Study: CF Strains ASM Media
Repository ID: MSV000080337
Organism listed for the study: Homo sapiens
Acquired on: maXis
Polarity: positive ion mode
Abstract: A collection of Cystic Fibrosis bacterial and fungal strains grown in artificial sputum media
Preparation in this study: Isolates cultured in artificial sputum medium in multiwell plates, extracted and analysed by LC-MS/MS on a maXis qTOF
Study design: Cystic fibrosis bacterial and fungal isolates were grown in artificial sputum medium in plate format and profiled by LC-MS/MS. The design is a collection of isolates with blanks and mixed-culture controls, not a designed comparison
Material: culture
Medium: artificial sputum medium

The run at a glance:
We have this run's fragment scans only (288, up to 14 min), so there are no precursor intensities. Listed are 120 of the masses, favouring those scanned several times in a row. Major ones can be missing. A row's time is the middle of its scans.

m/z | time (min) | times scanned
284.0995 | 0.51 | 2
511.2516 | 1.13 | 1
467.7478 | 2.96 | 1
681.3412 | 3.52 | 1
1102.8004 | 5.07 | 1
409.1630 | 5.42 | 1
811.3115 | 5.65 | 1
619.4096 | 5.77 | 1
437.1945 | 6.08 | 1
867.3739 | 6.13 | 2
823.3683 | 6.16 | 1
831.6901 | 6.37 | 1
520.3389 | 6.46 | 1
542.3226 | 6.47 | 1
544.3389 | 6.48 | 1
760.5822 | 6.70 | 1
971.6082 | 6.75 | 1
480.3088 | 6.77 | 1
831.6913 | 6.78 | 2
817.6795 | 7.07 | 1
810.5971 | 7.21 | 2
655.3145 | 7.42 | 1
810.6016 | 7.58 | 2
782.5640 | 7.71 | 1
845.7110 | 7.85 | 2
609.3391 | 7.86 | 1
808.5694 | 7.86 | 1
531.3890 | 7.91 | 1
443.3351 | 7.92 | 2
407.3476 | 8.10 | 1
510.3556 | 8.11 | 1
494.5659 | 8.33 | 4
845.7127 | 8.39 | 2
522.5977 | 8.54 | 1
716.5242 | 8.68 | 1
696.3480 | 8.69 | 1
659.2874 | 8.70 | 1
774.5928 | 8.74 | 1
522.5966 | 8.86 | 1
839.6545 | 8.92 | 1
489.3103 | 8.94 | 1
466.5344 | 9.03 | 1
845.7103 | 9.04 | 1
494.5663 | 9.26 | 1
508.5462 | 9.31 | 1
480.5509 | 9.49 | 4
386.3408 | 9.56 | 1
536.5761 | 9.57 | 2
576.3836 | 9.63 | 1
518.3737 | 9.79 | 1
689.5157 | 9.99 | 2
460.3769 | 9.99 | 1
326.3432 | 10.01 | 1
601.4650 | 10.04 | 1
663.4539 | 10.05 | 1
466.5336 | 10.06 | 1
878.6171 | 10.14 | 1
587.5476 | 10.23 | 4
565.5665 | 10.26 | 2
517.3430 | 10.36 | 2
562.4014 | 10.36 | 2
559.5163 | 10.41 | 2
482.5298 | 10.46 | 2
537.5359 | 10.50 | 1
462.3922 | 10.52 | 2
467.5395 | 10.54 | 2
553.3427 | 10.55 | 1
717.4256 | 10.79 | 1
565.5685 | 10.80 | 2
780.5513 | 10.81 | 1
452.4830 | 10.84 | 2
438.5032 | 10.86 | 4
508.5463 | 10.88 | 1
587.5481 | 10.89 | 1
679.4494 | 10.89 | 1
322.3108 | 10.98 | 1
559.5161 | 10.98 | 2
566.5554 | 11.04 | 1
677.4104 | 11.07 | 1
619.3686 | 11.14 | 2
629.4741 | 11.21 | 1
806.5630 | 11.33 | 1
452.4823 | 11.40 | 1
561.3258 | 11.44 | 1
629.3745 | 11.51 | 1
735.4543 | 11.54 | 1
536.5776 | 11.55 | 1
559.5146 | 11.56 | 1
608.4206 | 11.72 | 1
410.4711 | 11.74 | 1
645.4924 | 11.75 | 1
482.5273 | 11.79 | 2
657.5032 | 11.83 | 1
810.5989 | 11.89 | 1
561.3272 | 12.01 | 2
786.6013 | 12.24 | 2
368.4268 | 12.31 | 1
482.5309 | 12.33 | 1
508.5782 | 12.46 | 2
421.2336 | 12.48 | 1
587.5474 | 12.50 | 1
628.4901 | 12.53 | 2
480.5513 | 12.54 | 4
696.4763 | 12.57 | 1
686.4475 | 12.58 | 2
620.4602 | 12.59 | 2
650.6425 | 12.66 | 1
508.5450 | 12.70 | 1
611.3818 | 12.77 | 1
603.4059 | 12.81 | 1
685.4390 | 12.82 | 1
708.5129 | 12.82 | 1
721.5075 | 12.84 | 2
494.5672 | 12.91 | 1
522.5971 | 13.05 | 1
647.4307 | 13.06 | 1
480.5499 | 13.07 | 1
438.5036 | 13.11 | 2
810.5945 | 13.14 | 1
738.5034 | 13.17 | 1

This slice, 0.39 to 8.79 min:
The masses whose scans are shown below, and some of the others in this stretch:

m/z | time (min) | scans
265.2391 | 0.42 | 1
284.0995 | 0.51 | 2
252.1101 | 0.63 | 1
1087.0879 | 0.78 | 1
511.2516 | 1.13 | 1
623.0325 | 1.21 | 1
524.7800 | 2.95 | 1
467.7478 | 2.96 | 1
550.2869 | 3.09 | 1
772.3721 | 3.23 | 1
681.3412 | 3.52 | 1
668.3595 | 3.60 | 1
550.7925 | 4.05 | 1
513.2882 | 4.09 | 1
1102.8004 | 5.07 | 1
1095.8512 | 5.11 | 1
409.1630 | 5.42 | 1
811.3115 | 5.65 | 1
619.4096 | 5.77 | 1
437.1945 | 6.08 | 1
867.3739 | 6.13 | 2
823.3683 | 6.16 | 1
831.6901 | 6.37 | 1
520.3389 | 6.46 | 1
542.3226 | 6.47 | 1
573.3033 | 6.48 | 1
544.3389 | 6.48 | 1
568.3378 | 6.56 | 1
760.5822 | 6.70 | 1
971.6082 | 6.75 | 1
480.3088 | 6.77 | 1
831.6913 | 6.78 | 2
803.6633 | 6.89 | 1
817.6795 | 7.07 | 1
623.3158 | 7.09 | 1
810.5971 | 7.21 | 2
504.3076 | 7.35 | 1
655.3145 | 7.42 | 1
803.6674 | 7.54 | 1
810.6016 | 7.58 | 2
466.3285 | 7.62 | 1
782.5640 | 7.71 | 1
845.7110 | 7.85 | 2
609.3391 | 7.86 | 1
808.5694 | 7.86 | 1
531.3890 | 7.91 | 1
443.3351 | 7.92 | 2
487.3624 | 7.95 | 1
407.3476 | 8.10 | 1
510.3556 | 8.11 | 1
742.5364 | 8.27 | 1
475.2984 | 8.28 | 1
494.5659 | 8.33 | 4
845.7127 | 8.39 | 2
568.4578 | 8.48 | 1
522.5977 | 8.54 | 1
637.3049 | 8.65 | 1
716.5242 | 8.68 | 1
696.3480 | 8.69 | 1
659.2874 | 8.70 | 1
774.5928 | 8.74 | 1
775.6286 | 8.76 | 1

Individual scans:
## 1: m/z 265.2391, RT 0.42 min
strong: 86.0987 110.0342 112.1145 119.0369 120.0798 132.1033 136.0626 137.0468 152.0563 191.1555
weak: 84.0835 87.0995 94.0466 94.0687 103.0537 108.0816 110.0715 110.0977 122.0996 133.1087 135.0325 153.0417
By mass alone: 110.0977 C7H12N+, 108.0816 C7H10N+.

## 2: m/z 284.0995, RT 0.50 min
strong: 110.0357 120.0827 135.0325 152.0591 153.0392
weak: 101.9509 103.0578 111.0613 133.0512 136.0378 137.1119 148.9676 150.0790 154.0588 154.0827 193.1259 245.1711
[M+H]+ of C10H13N5O5, probably Guanosine, Nc1nc2c(ncn2C2OC(CO)C(O)C2O)c(=O)[nH]1.
Possible structures for C10H13N5O5 [M+H]+ (probability): Guanosine, Nc1nc2c(ncn2C2OC(CO)C(O)C2O)c(=O)[nH]1 71%; other 29%
Fragment ions: 133.0512: C6H5N4+; 110.0357: C4H4N3O+

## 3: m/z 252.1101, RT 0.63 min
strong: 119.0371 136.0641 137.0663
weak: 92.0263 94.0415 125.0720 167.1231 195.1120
Tentatively Deoxyadenosine, Nc1ncnc2c1ncn2C1CC(O)C(CO)O1 or a related isomer (C10H13N5O3, [M+H]+).
Possible structures for C10H13N5O3 [M+H]+ (probability): Deoxyadenosine, Nc1ncnc2c1ncn2C1CC(O)C(CO)O1 40%; 5'-deoxyadenosine, CC1OC(n2cnc3c(N)ncnc32)C(O)C1O 6%; cordycepin, Nc1ncnc2c1ncn2C1OC(CO)CC1O 5%; other 49%
Fragment ions: 125.0720: C6H9N2O+

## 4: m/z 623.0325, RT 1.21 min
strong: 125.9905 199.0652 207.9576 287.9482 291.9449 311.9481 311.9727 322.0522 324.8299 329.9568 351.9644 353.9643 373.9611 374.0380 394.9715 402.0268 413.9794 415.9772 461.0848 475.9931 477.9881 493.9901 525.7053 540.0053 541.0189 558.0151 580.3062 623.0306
Mass differences fit C5H7NO3 to 493.9901.

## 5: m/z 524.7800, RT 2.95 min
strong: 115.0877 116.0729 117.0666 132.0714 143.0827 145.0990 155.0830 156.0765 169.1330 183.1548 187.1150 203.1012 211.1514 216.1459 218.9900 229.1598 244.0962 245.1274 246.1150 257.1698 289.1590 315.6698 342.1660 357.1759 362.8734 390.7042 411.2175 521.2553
By mass alone: 115.0877 C5H11N2O+.

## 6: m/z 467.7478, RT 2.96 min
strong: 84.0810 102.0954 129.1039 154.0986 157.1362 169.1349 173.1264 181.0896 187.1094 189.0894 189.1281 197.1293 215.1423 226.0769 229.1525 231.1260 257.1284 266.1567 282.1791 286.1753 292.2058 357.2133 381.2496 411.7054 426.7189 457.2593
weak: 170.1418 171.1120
By mass alone: 169.1349 C9H17N2O+, 84.0810 C5H10N+. Possible markers: 84.0810 (lysine or pipecolate immonium).

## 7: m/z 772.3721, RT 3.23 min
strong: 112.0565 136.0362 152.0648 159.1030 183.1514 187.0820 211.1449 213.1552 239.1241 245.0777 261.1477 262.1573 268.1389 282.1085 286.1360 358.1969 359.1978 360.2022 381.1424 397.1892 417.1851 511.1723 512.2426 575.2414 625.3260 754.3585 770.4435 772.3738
Ion C33H54N7O14+, likely [M+H]+ of C33H53N7O14; structure open. This scan alone may not settle the call.
Fragment ions: 772.3738: C33H54N7O14+ precursor; 754.3585: C33H52N7O13+; 575.2414: C25H39N2O13+; 211.1449: C11H19N2O2+; 187.0820: C6H11N4O3+

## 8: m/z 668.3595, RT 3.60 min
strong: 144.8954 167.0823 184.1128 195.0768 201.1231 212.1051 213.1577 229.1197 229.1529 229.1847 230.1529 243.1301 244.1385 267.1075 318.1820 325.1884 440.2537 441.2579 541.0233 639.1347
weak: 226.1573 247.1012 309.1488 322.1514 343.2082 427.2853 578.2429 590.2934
No confident match or formula.

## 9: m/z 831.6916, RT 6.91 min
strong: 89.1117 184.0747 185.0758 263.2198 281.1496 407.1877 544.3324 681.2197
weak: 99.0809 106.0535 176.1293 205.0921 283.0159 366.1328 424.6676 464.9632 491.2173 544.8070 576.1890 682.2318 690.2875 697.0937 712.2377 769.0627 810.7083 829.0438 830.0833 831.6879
Tentatively the lipid SM 42:1;O3 (C47H95N2O7P, [M+H]+). This scan alone may not settle the call.
Fragment ions: 831.6879: C47H96N2O7P+ precursor; 263.2198: C14H31O4+; 176.1293: C8H18NO3+; 99.0809: C6H11O+

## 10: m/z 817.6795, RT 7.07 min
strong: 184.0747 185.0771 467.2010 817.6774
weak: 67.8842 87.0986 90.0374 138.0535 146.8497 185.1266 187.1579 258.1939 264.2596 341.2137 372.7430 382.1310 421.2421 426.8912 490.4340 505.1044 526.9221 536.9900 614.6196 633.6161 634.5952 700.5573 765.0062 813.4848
Tentative composition C46H94N2O7P+.
Fragment ions: 817.6774: C46H94N2O7P+ precursor; 614.6196: C42H80NO+

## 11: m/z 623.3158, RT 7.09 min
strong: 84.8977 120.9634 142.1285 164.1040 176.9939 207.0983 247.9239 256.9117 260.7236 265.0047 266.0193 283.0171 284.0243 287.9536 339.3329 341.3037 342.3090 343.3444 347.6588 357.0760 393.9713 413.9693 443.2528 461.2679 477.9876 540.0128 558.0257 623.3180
Tentative composition C27H53NaO12P+. This ion alone may not settle the call.

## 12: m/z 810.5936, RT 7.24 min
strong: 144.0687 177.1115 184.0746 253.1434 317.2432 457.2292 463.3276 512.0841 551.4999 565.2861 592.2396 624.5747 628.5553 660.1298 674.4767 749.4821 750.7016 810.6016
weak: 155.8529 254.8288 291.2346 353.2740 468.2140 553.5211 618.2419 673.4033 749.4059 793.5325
Tentatively the lipid PC 38:4 (C46H84NO8P, [M+H]+). This scan alone may not settle the call.
Fragment ions: 810.6016: C46H85NO8P+ precursor; 674.4767: C36H69NO8P+; 624.5747: C42H74NO2+; 553.5211: C35H69O4+; 253.1434: C14H21O4+

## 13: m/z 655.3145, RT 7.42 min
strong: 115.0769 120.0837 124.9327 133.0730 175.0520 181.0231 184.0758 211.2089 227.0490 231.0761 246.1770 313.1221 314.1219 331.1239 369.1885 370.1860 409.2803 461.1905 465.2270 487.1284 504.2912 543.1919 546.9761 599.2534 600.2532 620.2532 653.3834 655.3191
Mass differences fit C4H8 to 599.2534. Candidate ion formulas, none certain: C40H44N2NaO5+, score 0.41.

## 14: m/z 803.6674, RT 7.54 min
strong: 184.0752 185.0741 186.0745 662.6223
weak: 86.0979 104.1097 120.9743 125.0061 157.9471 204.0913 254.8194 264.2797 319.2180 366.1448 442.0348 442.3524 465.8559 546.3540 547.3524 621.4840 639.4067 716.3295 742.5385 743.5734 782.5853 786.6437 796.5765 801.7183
Tentative composition C45H92N2O7P+.
Fragment ions: 786.6437: C45H89NO7P+; 662.6223: C39H85NO4P+; 621.4840: C34H70O7P+; 184.0752: C12H10NO+

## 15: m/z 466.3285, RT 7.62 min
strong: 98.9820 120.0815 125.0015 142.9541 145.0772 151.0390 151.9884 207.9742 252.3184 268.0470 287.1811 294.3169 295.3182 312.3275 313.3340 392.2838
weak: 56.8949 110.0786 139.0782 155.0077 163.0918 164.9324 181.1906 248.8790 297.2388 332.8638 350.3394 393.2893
Tentative composition C23H49NO6P+.
Fragment ions: 312.3275: C20H42NO+; 294.3169: C20H40N+; 151.0390: C8H7O3+; 120.0815: C8H10N+

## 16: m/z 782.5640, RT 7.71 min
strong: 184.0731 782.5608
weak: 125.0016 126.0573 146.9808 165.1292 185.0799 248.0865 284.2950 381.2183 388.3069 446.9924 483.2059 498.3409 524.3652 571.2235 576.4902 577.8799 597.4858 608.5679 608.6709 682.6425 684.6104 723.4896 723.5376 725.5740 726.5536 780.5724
Tentative composition C42H82NNaO8P+. Likely class: Glycerophospholipids.
Fragment ions: 782.5608: C42H82NNaO8P+ precursor; 723.5376: C42H76O7P+; 723.4896: C39H73NaO8P+; 388.3069: C21H42NO5+; 284.2950: C18H38NO+; 146.9808: C2H5NaO4P+

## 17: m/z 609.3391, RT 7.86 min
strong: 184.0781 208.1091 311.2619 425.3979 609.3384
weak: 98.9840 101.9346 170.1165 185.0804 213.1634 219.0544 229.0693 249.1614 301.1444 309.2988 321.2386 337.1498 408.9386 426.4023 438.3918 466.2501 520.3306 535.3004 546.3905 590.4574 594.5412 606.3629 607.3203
Tentative composition C34H50NaO8+. This ion alone may not settle the call.

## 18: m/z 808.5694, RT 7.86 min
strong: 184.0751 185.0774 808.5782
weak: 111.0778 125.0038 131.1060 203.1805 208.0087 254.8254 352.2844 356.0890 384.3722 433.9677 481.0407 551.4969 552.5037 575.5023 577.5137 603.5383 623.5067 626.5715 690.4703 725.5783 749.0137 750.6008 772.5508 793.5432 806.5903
Ion C42H83NO11P+, likely [M+H]+ of C42H82NO11P; structure open. Likely class: Glycerophospholipids.
Possible structures (probability): CCCCCCCCCCCCCCCC(=O)OCC(COP(=O)([O-])OCC[N+](C)(C)C)OC(=O)CCCCCCCC1OOC(CCCCCCCC)O1 as [M+H]+ 38%; CCCCCCCCCCCCCCCC(=O)OCC(COP(=O)(O)OCC[N+](C)(C)C)OC(=O)CCCCCCCC1OOOC1CCCCCCCC as [M]+ 7%; other 55%
Fragment ions: 808.5782: C42H83NO11P+ precursor; 772.5508: C42H79NO9P+; 690.4703: C36H69NO9P+; 626.5715: C38H76NO5+; 603.5383: C39H71O4+; 575.5023: C37H67O4+; 352.2844: C21H38NO3+; 208.0087: C5H6NO8+; 203.1805: C15H23+; 184.0751: C12H10NO+; 131.1060: C7H15O2+

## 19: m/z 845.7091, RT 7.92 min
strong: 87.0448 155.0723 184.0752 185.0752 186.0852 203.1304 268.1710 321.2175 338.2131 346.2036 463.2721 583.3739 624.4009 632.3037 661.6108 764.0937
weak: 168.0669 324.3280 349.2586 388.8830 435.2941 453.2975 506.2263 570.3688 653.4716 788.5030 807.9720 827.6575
Tentatively the lipid PC O-40:2 (C48H94NO7P, [M+NH4]+).
Fragment ions: 338.2131: C22H28NO2+; 324.3280: C21H42NO+; 268.1710: C18H22NO+; 184.0752: C12H10NO+; 168.0669: C8H10NO3+; 87.0448: C4H7O2+

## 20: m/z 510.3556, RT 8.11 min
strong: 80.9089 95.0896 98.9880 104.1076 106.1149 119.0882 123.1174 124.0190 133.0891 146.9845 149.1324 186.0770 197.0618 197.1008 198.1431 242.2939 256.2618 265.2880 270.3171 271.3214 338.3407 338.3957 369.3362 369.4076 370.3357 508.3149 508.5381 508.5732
Tentative composition C25H53NO7P+. Likely class: Glycerophospholipids.
Fragment ions: 369.3362: C23H45O3+; 338.3407: C22H44NO+; 270.3171: C18H40N+; 265.2880: C19H37+; 256.2618: C16H34NO+; 186.0770: C8H12NO4+; 149.1324: C11H17+; 146.9845: C4H4O4P+; 123.1174: C9H15+; 104.1076: C5H14NO+

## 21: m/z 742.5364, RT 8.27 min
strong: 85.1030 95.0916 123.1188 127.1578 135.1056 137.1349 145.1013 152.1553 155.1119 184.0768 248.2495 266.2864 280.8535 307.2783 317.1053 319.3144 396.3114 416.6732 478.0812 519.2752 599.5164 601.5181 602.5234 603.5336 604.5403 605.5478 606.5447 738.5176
Tentative composition C41H77NO8P+. Likely class: Glycerophospholipids.
Fragment ions: 606.5447: C38H72NO4+; 605.5478: C39H73O4+; 603.5336: C39H71O4+; 602.5234: C35H73NO4P+; 601.5181: C39H69O4+; 599.5164: C36H72O4P+; 396.3114: C23H42NO4+; 266.2864: C18H36N+; 184.0768: C12H10NO+; 145.1013: C11H13+

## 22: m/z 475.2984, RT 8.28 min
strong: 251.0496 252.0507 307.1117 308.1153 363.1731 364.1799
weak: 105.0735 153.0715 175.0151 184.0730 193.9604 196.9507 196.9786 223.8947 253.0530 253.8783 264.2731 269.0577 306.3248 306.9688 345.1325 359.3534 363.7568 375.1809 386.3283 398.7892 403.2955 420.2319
Tentative composition C28H44O4P+. Likely class: Organic phosphoric acids and derivatives.
Fragment ions: 363.1731: C20H28O4P+; 307.1117: C16H20O4P+; 175.0151: C6H8O4P+

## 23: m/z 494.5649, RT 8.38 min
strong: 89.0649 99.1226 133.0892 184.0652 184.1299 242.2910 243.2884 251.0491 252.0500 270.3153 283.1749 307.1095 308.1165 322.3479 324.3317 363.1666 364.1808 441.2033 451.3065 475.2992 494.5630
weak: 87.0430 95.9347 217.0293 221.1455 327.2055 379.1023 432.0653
Tentative composition C34H72N+. This scan alone may not settle the call. Some main peaks are unassigned, so the spectrum may be mixed.

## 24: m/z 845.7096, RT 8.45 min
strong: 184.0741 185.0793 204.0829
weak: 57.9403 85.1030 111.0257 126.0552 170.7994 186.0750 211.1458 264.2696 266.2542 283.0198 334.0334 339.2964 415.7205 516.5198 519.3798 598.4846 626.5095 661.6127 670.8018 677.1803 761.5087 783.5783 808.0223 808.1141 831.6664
Tentatively the lipid PC O-40:2 (C48H94NO7P, [M+NH4]+).
Fragment ions: 626.5095: C33H73NO7P+; 519.3798: C28H56O6P+; 264.2696: C18H34N+; 186.0750: C8H12NO4+; 184.0741: C5H15NO4P+; 126.0552: C6H8NO2+

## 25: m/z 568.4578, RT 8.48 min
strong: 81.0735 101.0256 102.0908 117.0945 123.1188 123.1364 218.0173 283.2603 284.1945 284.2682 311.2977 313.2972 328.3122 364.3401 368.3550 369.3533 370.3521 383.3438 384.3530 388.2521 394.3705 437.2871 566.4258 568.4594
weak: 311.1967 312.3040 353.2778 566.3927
Tentative composition C33H62NO6+. This scan alone may not settle the call.

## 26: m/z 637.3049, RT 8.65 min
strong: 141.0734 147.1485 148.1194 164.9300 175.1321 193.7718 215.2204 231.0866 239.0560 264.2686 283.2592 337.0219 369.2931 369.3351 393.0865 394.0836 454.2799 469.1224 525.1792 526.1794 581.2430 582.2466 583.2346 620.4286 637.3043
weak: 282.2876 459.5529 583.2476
Tentative composition C23H46N6NaO13+. This scan alone may not settle the call.
Fragment ions: 637.3043: C23H46N6NaO13+ precursor; 581.2430: C19H38N6NaO13+; 525.1792: C15H30N6NaO13+; 394.0836: C9H17N5NaO11+; 369.3351: C19H41N6O+; 369.2931: C16H38N6NaO2+; 264.2686: C18H34N+; 175.1321: C9H19O3+; 147.1485: C7H19N2O+

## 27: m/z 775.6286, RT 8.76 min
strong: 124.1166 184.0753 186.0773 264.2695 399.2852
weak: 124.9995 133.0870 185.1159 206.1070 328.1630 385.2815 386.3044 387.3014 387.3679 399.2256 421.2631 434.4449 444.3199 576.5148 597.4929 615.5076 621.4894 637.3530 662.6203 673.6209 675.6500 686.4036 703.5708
Tentative composition C43H88N2O7P+.
Fragment ions: 703.5708: C39H80N2O6P+; 675.6500: C40H88N2O3P+; 662.6203: C39H85NO4P+; 621.4894: C34H70O7P+; 597.4929: C31H70N2O6P+; 576.5148: C33H71NO4P+; 386.3044: C25H40NO2+; 385.2815: C17H42N2O5P+; 264.2695: C18H34N+; 186.0773: C8H12NO4+; 185.1159: C10H17O3+; 184.0753: C12H10NO+

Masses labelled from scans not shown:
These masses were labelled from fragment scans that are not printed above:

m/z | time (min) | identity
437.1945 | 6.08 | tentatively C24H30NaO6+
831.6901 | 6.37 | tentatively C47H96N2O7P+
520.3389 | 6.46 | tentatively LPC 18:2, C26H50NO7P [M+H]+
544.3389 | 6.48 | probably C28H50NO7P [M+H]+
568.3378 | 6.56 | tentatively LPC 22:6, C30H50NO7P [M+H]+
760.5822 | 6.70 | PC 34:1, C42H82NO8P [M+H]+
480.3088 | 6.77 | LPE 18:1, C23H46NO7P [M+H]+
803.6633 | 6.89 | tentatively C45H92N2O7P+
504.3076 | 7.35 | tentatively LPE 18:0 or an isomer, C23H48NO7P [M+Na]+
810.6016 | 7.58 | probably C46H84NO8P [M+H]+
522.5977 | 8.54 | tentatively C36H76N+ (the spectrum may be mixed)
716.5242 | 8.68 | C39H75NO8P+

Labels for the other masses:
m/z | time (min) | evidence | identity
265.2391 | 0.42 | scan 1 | no label
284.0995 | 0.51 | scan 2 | likely Guanosine, C10H13N5O5 [M+H]+
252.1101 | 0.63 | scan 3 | tentatively Deoxyadenosine or an isomer, C10H13N5O3 [M+H]+
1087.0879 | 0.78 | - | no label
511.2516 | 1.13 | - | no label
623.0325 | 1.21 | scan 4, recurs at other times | no label (perhaps background, or a peak's tail)
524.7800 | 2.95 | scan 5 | no label
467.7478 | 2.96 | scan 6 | no label
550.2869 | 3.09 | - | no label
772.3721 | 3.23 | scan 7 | probably C33H53N7O14 [M+H]+
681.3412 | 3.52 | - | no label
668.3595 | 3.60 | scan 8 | no label
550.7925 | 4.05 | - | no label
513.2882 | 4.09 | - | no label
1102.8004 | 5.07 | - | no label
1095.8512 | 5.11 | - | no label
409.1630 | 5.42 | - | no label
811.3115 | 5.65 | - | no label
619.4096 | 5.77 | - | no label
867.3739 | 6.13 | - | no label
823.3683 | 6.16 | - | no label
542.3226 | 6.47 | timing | probably [M+Na]+ of the molecule that gives 520.3389 (tentatively LPC 18:2)
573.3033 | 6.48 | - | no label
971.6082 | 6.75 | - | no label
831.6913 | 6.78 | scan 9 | tentatively SM 42:1;O3, C47H95N2O7P [M+H]+
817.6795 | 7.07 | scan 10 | tentatively C46H94N2O7P+
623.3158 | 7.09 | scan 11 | tentatively C27H53NaO12P+
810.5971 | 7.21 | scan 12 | tentatively PC 38:4, C46H84NO8P [M+H]+
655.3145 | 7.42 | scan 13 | no label
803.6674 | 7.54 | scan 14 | tentatively C45H92N2O7P+
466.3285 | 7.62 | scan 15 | tentatively C23H49NO6P+
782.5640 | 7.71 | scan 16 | tentatively C42H82NNaO8P+
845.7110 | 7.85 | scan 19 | tentatively PC O-40:2, C48H94NO7P [M+NH4]+
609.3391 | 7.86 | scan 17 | tentatively C34H50NaO8+
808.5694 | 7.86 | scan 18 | probably C42H82NO11P [M+H]+
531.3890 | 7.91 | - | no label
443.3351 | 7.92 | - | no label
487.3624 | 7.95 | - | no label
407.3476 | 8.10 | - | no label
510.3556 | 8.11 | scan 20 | tentatively C25H53NO7P+
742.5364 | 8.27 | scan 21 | tentatively C41H77NO8P+
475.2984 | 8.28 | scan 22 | tentatively C28H44O4P+
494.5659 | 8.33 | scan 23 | tentatively C34H72N+ (the spectrum may be mixed)
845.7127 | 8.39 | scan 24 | tentatively PC O-40:2, C48H94NO7P [M+NH4]+
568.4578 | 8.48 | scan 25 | tentatively C33H62NO6+
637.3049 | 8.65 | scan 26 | tentatively C23H46N6NaO13+
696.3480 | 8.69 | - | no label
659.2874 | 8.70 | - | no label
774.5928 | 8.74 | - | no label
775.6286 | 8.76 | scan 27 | tentatively C43H88N2O7P+

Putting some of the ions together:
- At 6.46 min, 2 masses probably come from one molecule, tentatively LPC 18:2 (C26H50NO7P): 520.3389 [M+H]+ and 542.3226 [M+Na]+.